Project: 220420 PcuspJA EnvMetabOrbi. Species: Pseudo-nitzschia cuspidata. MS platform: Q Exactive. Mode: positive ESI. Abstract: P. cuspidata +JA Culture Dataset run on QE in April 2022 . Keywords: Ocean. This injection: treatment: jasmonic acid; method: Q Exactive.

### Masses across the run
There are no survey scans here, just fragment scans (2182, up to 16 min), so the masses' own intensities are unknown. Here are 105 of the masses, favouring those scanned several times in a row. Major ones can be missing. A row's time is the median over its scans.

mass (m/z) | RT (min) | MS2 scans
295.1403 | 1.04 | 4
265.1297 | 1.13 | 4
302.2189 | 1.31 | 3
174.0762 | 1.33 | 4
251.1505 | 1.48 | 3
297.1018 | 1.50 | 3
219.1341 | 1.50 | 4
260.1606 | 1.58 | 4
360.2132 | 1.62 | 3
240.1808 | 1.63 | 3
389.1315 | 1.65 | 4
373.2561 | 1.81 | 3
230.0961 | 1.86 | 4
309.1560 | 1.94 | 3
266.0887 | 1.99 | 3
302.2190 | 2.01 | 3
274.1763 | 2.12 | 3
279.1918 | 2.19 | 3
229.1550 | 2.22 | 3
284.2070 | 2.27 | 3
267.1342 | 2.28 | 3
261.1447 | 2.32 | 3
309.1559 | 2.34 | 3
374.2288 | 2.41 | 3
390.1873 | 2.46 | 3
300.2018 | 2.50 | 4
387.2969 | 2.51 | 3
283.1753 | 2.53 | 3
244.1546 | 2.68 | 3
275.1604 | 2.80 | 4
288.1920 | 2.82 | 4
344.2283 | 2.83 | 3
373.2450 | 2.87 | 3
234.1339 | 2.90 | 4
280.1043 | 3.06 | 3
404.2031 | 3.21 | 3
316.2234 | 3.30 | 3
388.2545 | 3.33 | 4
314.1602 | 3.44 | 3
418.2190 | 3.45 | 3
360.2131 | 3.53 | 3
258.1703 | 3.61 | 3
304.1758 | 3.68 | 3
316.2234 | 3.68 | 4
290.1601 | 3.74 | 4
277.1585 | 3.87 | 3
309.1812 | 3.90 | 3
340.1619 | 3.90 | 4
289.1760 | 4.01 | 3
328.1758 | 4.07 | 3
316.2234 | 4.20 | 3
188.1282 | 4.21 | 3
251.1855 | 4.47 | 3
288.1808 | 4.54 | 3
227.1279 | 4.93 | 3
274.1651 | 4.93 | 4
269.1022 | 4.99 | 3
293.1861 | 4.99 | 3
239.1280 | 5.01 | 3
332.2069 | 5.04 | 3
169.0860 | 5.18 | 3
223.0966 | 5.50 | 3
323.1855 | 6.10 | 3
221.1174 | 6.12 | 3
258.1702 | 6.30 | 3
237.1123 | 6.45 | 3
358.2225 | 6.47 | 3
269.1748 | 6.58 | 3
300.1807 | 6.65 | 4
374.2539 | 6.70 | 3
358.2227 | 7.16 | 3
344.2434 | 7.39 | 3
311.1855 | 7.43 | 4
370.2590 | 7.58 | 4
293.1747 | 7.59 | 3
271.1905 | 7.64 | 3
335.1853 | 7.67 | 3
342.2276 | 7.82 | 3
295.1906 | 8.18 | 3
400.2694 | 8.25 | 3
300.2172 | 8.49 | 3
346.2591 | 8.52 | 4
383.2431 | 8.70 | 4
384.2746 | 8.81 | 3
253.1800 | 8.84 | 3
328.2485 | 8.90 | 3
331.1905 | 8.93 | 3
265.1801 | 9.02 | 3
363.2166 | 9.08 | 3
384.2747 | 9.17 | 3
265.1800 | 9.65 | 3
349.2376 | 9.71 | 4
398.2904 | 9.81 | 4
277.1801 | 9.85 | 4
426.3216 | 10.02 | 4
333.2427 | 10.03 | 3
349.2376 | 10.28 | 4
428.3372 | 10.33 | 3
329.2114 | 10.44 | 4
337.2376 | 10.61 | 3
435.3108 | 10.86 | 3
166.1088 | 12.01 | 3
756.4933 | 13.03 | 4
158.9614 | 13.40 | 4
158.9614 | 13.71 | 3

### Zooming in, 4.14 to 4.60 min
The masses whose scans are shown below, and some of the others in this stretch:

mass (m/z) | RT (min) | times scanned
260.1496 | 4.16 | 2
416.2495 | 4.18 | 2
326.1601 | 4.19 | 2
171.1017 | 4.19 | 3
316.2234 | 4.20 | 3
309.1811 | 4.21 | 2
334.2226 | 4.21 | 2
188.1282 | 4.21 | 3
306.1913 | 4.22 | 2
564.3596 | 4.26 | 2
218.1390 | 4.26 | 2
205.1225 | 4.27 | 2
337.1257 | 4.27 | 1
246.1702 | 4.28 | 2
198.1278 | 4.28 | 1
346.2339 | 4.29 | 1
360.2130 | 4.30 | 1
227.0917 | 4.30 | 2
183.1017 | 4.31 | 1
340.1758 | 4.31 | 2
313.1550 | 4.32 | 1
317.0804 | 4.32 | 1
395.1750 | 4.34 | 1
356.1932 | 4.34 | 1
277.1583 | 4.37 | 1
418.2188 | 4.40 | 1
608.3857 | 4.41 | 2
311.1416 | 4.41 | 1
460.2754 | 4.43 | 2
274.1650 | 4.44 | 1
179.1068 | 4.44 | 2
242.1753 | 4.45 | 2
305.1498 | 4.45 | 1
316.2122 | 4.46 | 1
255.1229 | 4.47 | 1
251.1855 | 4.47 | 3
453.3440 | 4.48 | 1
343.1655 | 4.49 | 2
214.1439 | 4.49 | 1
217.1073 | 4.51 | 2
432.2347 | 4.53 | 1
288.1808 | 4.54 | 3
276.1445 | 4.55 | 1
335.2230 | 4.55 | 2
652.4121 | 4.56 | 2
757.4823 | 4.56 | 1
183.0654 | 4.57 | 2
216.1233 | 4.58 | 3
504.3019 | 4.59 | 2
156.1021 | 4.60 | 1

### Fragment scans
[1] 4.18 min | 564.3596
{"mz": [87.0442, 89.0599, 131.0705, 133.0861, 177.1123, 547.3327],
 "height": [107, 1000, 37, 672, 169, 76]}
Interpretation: Neutral formula C24H50O13 ([M+NH4]+); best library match dodecaethylene glycol, SMILES OCCOCCOCCOCCOCCOCCOCCOCCOCCOCCOCCOCCO. Isomers are not excluded.
Fragment ions: 547.3327 = C24H51O13+ (NH3 lost); 177.1123 = C8H17O4+; 131.0705 = C6H11O3+; 89.0599 = C4H9O2+; 87.0442 = C4H7O2+

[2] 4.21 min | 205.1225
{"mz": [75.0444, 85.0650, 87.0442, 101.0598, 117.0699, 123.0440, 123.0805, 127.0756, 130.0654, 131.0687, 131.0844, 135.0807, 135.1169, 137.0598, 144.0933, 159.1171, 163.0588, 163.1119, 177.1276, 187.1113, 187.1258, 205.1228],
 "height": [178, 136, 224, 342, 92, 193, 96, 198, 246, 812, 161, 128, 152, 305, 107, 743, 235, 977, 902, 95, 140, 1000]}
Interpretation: Composition C13H17O2+; not identified further.
Fragment ions: 205.1228 = C13H17O2+ (precursor); 187.1113 = C13H15O+ (H2O lost); 177.1276 = C12H17O+ (CO lost); 163.1119 = C11H15O+ (C2H2O lost); 159.1171 = C12H15+ (CH2O2 lost); 144.0933 = C11H12+•; 137.0598 = C8H9O2+ (C5H8 lost); 135.1169 = C10H15+ (C3H2O2 lost); 135.0807 = C9H11O+ (C4H6O lost); 127.0756 = C7H11O2+ (C6H6 lost); 123.0440 = C7H7O2+ (C6H10 lost); 117.0699 = C9H9+ (C4H8O2 lost); 101.0598 = C5H9O2+; 87.0442 = C4H7O2+; 85.0650 = C5H9O+; 75.0444 = C3H7O2+

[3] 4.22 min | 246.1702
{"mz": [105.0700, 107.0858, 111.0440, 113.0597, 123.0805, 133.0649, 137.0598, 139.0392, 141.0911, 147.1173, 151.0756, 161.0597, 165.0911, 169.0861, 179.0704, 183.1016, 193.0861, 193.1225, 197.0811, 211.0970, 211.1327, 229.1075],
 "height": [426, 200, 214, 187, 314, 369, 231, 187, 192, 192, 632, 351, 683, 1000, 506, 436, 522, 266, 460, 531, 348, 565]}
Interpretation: C12H24NO4+; most likely C12H20O4 as [M+NH4]+. No structure assigned.
Fragment ions: 211.1327 = C12H19O3+ (H2O + NH3 lost); 193.1225 = C12H17O2+ (2 H2O + NH3 lost); 183.1016 = C10H15O3+; 169.0861 = C9H13O3+; 165.0911 = C10H13O2+; 151.0756 = C9H11O2+; 147.1173 = C11H15+; 141.0911 = C8H13O2+; 133.0649 = C9H9O+; 113.0597 = C6H9O2+; 111.0440 = C6H7O2+; 107.0858 = C8H11+; 105.0700 = C8H9+

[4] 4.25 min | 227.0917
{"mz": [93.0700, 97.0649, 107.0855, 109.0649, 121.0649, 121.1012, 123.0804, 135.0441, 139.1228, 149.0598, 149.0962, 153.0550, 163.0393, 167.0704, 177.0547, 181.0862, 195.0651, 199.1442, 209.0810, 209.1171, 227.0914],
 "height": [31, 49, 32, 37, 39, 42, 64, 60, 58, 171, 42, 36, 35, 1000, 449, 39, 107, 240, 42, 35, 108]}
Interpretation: C11H15O5+; most likely C11H14O5 as [M+H]+. No structure assigned.
Fragment ions: 227.0914 = C11H15O5+ (precursor); 209.0810 = C11H13O4+ (H2O lost); 195.0651 = C10H11O4+ (CH4O lost); 177.0547 = C10H9O3+; 167.0704 = C9H11O3+ (C2H4O2 lost); 149.0962 = C10H13O+ (CH2O4 lost); 149.0598 = C9H9O2+ (C2H6O3 lost); 135.0441 = C8H7O2+ (C3H8O3 lost); 97.0649 = C6H9O+

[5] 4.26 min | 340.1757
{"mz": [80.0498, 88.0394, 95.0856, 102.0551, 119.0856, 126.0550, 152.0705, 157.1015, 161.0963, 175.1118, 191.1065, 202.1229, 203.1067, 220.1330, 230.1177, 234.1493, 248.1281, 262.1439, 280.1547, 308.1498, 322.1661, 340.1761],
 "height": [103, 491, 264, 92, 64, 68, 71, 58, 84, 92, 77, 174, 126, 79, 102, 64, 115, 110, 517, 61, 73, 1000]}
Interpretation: C17H26NO6+; most likely C17H25NO6 as [M+H]+. No structure assigned.
Fragment ions: 340.1761 = C17H26NO6+ (precursor); 322.1661 = C17H24NO5+ (H2O lost); 308.1498 = C16H22NO5+ (CH4O lost); 280.1547 = C15H22NO4+ (C2H4O2 lost); 262.1439 = C15H20NO3+ (C2H6O3 lost); 248.1281 = C14H18NO3+ (C3H8O3 lost); 234.1493 = C14H20NO2+; 230.1177 = C14H16NO2+; 220.1330 = C13H18NO2+; 203.1067 = C13H15O2+; 202.1229 = C13H16NO+; 191.1065 = C12H15O2+; 175.1118 = C12H15O+; 161.0963 = C11H13O+; 157.1015 = C12H13+; 152.0705 = C8H10NO2+; 126.0550 = C6H8NO2+; 119.0856 = C9H11+; 102.0551 = C4H8NO2+; 95.0856 = C7H11+; 88.0394 = C3H6NO2+; 80.0498 = C5H6N+

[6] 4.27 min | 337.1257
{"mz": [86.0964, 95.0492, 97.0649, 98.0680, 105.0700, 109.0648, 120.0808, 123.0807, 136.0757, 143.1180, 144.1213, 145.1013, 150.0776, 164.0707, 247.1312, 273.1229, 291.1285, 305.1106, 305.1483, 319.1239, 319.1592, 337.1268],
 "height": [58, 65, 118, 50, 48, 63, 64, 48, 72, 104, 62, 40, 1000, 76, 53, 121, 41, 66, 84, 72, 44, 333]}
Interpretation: Candidate ion formulas, none certain: C13H17N6O5+ 0.33. Fragments with one fitting formula: 150.0776 C6H8N5+, 143.1180 C7H15N2O+, 136.0757 C8H10NO+, 120.0808 C8H10N+, 109.0648 C7H9O+, 97.0649 C6H9O+, 95.0492 C6H7O+, 86.0964 C5H12N+.

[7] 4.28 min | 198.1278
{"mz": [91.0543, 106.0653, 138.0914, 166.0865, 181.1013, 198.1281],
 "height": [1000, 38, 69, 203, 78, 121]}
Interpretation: Composition C14H16N+; not identified further.
Fragment ions: 198.1281 = C14H16N+ (precursor); 181.1013 = C14H13+ (NH3 lost); 91.0543 = C7H7+

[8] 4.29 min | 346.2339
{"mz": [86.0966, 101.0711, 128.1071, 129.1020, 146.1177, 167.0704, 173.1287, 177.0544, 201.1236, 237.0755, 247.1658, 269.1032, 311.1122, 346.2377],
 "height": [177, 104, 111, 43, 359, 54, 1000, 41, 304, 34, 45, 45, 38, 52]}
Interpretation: C16H32N3O5+; most likely C16H31N3O5 as [M+H]+. No structure assigned.
Fragment ions: 346.2377 = C16H32N3O5+ (precursor); 247.1658 = C11H23N2O4+ (C5H9NO lost); 201.1236 = C9H17N2O3+; 177.0544 = C10H9O3+; 173.1287 = C8H17N2O2+; 167.0704 = C9H11O3+; 146.1177 = C7H16NO2+; 129.1020 = C6H13N2O+; 128.1071 = C7H14NO+; 101.0711 = C4H9N2O+; 86.0966 = C5H12N+

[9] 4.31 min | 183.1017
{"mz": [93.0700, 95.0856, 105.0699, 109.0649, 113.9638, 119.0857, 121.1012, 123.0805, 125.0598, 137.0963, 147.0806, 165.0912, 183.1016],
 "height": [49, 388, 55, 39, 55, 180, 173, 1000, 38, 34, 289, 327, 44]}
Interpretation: Composition C10H15O3+; not identified further.
Fragment ions: 183.1016 = C10H15O3+ (precursor); 165.0912 = C10H13O2+ (H2O lost); 147.0806 = C10H11O+ (2 H2O lost); 119.0857 = C9H11+ (CH2O2 + H2O lost); 105.0699 = C8H9+ (C2H6O3 lost); 95.0856 = C7H11+ (C3H4O3 lost); 93.0700 = C7H9+ (C3H6O3 lost)

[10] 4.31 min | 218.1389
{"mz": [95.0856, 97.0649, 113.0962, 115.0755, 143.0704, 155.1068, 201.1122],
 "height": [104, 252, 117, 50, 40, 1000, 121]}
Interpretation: Composition C10H20NO4+; not identified further.
Fragment ions: 201.1122 = C10H17O4+ (NH3 lost); 155.1068 = C9H15O2+ (CH5NO2 lost); 115.0755 = C6H11O2+; 113.0962 = C7H13O+; 97.0649 = C6H9O+; 95.0856 = C7H11+

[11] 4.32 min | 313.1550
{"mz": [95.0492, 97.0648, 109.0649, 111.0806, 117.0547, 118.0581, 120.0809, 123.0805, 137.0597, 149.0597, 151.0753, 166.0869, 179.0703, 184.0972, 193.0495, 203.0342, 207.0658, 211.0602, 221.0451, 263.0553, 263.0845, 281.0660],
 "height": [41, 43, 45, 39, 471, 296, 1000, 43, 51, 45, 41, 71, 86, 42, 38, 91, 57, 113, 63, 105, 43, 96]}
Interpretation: C18H21N2O3+; most likely C18H20N2O3 as [M+H]+. No structure assigned.
Fragment ions: 184.0972 = C9H14NO3+; 179.0703 = C10H11O3+; 166.0869 = C9H12NO2+; 151.0753 = C9H11O2+; 149.0597 = C9H9O2+; 137.0597 = C8H9O2+; 120.0809 = C8H10N+; 117.0547 = C5H9O3+; 109.0649 = C7H9O+; 97.0648 = C6H9O+; 95.0492 = C6H7O+
Possible structures for C18H20N2O3 [M+H]+ (probability): Phe-Phe, NC(Cc1ccccc1)C(=O)NC(Cc1ccccc1)C(=O)O, p=32%; Cc1ccc(NC(=O)NC(Cc2ccccc2)C(=O)O)cc1C, p=4%; something else, p=64%

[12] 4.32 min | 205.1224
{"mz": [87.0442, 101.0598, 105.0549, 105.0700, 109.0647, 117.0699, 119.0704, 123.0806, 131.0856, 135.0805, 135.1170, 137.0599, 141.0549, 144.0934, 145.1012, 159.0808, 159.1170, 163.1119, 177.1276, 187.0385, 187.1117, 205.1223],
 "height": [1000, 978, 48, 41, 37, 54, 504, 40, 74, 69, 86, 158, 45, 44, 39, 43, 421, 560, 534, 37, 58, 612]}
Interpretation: Composition C13H17O2+; not identified further. A better scan would help confirm this.
Fragment ions: 205.1223 = C13H17O2+ (precursor); 187.1117 = C13H15O+ (H2O lost); 177.1276 = C12H17O+ (CO lost); 163.1119 = C11H15O+ (C2H2O lost); 159.1170 = C12H15+ (CH2O2 lost); 159.0808 = C11H11O+ (C2H6O lost); 137.0599 = C8H9O2+ (C5H8 lost); 135.1170 = C10H15+ (C3H2O2 lost); 135.0805 = C9H11O+ (C4H6O lost); 131.0856 = C10H11+ (C3H6O2 lost); 117.0699 = C9H9+ (C4H8O2 lost); 105.0700 = C8H9+; 101.0598 = C5H9O2+; 87.0442 = C4H7O2+

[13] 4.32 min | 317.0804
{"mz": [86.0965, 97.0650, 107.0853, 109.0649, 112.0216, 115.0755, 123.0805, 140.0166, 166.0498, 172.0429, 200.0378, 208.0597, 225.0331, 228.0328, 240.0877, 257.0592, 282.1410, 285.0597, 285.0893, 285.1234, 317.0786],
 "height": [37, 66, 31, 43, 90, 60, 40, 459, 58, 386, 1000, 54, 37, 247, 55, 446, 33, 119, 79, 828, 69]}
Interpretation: C12H17N2O6S+; most likely C12H16N2O6S as [M+H]+. No structure assigned.
Fragment ions: 317.0786 = C12H17N2O6S+ (precursor); 257.0592 = C10H13N2O4S+ (C2H4O2 lost); 240.0877 = C11H14NO5+ (CH3NOS lost); 228.0328 = C9H10NO4S+ (C3H7NO2 lost); 208.0597 = C10H10NO4+; 200.0378 = C8H10NO3S+; 172.0429 = C7H10NO2S+; 166.0498 = C8H8NO3+; 140.0166 = C6H6NOS+; 115.0755 = C6H11O2+; 112.0216 = C5H6NS+; 109.0649 = C7H9O+; 97.0650 = C6H9O+

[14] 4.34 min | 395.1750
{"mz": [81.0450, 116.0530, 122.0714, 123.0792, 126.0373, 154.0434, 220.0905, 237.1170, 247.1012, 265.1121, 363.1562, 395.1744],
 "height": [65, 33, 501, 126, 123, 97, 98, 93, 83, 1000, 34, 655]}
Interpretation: C18H27N4O4S+; most likely C18H26N4O4S as [M+H]+. No structure assigned.
Fragment ions: 395.1744 = C18H27N4O4S+ (precursor); 265.1121 = C12H17N4OS+; 247.1012 = C12H15N4S+; 237.1170 = C11H17N4S+; 220.0905 = C11H14N3S+; 154.0434 = C6H8N3S+; 126.0373 = C6H8NS+; 122.0714 = C6H8N3+; 81.0450 = C4H5N2+

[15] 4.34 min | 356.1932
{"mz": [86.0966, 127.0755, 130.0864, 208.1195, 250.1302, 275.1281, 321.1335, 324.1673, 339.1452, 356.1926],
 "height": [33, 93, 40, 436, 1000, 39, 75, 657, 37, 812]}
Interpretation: Mass differences fit CH4O to 324.1673. Fragments with one fitting formula: 127.0755 C7H11O2+.

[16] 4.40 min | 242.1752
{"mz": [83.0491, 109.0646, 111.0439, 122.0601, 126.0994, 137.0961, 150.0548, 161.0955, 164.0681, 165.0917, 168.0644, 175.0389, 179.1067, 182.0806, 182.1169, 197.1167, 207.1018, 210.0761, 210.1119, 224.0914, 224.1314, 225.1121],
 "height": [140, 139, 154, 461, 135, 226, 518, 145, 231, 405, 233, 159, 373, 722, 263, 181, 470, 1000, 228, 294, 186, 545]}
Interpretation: Tentative composition C13H24NO3+. Some main peaks are unassigned, so the spectrum may be mixed.

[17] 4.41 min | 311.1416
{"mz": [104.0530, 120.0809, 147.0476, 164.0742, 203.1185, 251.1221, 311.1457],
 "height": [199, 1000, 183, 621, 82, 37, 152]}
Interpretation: [M+H]+ of C15H22N2O3S; probably COC(=O)C(CCSC)NC(=O)C(N)Cc1ccccc1 or a near isomer. Class: Carboxylic acids and derivatives.
Fragment ions: 311.1457 = C15H23N2O3S+ (precursor); 203.1185 = C12H15N2O+; 164.0742 = C6H14NO2S+; 147.0476 = C6H11O2S+; 120.0809 = C8H10N+; 104.0530 = C4H10NS+

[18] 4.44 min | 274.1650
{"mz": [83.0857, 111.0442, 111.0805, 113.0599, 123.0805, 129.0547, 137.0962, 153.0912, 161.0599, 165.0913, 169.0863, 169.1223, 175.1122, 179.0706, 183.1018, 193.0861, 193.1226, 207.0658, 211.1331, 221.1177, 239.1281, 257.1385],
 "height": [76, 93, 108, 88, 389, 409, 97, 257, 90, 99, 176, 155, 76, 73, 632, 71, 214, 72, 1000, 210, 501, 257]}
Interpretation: Tentative composition C13H24NO5+. The call may need more than this one scan.
Fragment ions: 257.1385 = C13H21O5+ (NH3 lost); 239.1281 = C13H19O4+ (H2O + NH3 lost); 221.1177 = C13H17O3+ (2 H2O + NH3 lost); 211.1331 = C12H19O3+ (CH5NO2 lost); 193.1226 = C12H17O2+; 193.0861 = C11H13O3+; 183.1018 = C10H15O3+ (C3H9NO2 lost); 179.0706 = C10H11O3+; 175.1122 = C12H15O+; 169.1223 = C10H17O2+; 169.0863 = C9H13O3+; 165.0913 = C10H13O2+; 161.0599 = C10H9O2+; 153.0912 = C9H13O2+; 129.0547 = C6H9O3+; 113.0599 = C6H9O2+; 111.0805 = C7H11O+; 111.0442 = C6H7O2+; 83.0857 = C6H11+

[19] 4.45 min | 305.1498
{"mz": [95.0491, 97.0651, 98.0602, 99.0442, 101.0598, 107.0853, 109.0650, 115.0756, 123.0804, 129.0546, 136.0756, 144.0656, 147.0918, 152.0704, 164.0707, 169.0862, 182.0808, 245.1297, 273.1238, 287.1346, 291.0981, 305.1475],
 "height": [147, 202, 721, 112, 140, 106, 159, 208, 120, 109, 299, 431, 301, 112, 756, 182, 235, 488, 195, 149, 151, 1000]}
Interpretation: Mass differences fit CH4O to 273.1238, C2H4O2 to 245.1297. Fragments with one fitting formula: 169.0862 C9H13O3+, 152.0704 C8H10NO2+, 147.0918 C9H11N2+, 144.0656 C6H10NO3+, 136.0756 C8H10NO+, 129.0546 C6H9O3+, 115.0756 C6H11O2+, 109.0650 C7H9O+, 107.0853 C8H11+, 101.0598 C5H9O2+, 99.0442 C5H7O2+, 98.0602 C5H8NO+, 97.0651 C6H9O+, 95.0491 C6H7O+.

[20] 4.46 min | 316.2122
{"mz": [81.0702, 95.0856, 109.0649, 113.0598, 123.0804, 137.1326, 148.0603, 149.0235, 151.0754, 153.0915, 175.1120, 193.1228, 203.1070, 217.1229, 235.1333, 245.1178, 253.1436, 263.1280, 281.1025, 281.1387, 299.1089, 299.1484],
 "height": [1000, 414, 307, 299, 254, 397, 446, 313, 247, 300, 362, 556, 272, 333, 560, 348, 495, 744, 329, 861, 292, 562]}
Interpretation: Tentative composition C16H30NO5+.
Fragment ions: 253.1436 = C14H21O4+; 235.1333 = C14H19O3+; 217.1229 = C14H17O2+; 203.1070 = C13H15O2+; 153.0915 = C9H13O2+; 151.0754 = C9H11O2+; 149.0235 = C8H5O3+; 148.0603 = C5H10NO4+; 137.1326 = C10H17+; 113.0598 = C6H9O2+; 109.0649 = C7H9O+; 95.0856 = C7H11+; 81.0702 = C6H9+

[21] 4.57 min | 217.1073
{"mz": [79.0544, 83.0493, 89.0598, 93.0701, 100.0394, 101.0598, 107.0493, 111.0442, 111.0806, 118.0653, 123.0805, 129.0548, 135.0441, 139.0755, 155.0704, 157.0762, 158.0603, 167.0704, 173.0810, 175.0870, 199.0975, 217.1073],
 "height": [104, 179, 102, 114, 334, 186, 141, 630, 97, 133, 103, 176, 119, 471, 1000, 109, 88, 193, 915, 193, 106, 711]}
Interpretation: C10H17O5+; most likely C10H16O5 as [M+H]+. No structure assigned.
Fragment ions: 217.1073 = C10H17O5+ (precursor); 199.0975 = C10H15O4+ (H2O lost); 173.0810 = C8H13O4+ (C2H4O lost); 167.0704 = C9H11O3+; 155.0704 = C8H11O3+ (C2H6O2 lost); 139.0755 = C8H11O2+ (C2H6O3 lost); 135.0441 = C8H7O2+; 129.0548 = C6H9O3+ (C4H8O2 lost); 111.0806 = C7H11O+; 111.0442 = C6H7O2+; 107.0493 = C7H7O+; 101.0598 = C5H9O2+; 93.0701 = C7H9+; 89.0598 = C4H9O2+; 83.0493 = C5H7O+; 79.0544 = C6H7+

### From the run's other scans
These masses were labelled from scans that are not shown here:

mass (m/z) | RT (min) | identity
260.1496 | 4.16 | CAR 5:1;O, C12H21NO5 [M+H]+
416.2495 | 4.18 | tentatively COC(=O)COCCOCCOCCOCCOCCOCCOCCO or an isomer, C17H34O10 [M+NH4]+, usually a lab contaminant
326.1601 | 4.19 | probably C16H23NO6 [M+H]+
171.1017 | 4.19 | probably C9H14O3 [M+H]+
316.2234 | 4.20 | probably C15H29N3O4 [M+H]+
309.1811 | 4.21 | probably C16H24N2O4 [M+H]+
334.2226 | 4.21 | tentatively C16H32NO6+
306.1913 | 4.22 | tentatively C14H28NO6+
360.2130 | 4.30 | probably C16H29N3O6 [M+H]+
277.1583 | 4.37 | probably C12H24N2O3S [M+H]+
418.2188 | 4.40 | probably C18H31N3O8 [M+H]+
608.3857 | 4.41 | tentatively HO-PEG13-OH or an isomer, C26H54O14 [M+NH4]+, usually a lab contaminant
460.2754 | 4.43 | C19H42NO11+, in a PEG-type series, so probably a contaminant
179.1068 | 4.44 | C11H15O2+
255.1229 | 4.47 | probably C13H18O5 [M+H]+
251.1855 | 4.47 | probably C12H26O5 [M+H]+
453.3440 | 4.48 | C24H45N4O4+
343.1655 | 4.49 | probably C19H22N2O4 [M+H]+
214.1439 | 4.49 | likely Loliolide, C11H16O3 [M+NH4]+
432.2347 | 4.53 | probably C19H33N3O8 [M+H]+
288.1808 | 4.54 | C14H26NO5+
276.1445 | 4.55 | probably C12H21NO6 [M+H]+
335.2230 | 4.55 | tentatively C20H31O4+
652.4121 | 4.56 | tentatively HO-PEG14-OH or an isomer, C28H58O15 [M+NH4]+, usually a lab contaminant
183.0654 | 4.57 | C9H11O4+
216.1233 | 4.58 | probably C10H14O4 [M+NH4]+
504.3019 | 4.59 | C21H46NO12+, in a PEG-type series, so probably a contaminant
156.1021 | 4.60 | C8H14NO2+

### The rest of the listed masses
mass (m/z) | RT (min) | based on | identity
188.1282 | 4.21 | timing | probably [M+NH4]+ of the molecule that gives 171.1017 (C9H14O3)
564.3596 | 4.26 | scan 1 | putatively dodecaethylene glycol, C24H50O13 [M+NH4]+, usually a lab contaminant
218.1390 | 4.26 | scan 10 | C10H20NO4+
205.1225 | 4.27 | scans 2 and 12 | C13H17O2+
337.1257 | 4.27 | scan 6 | not assigned
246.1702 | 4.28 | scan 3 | probably C12H20O4 [M+NH4]+
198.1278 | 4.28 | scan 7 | C14H16N+
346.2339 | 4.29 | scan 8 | probably C16H31N3O5 [M+H]+
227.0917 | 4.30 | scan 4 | probably C11H14O5 [M+H]+
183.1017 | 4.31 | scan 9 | C10H15O3+
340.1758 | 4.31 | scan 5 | probably C17H25NO6 [M+H]+
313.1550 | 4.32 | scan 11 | probably C18H20N2O3 [M+H]+
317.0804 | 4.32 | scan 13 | probably C12H16N2O6S [M+H]+
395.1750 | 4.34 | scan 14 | probably C18H26N4O4S [M+H]+
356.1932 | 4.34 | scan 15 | not assigned
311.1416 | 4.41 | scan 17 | likely COC(=O)C(CCSC)NC(=O)C(N)Cc1ccccc1 or an isomer, C15H22N2O3S [M+H]+
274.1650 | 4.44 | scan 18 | tentatively C13H24NO5+
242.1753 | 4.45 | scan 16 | tentatively C13H24NO3+ (the spectrum may be mixed)
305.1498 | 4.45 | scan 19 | not assigned
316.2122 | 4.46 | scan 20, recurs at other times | tentatively C16H30NO5+ (perhaps background, or a peak's tail)
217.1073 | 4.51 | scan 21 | probably C10H16O5 [M+H]+
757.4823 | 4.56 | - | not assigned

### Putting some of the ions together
- At 4.19 min, 2 masses probably come from one molecule, C9H14O3: 171.1017 [M+H]+ and 188.1282 [M+NH4]+.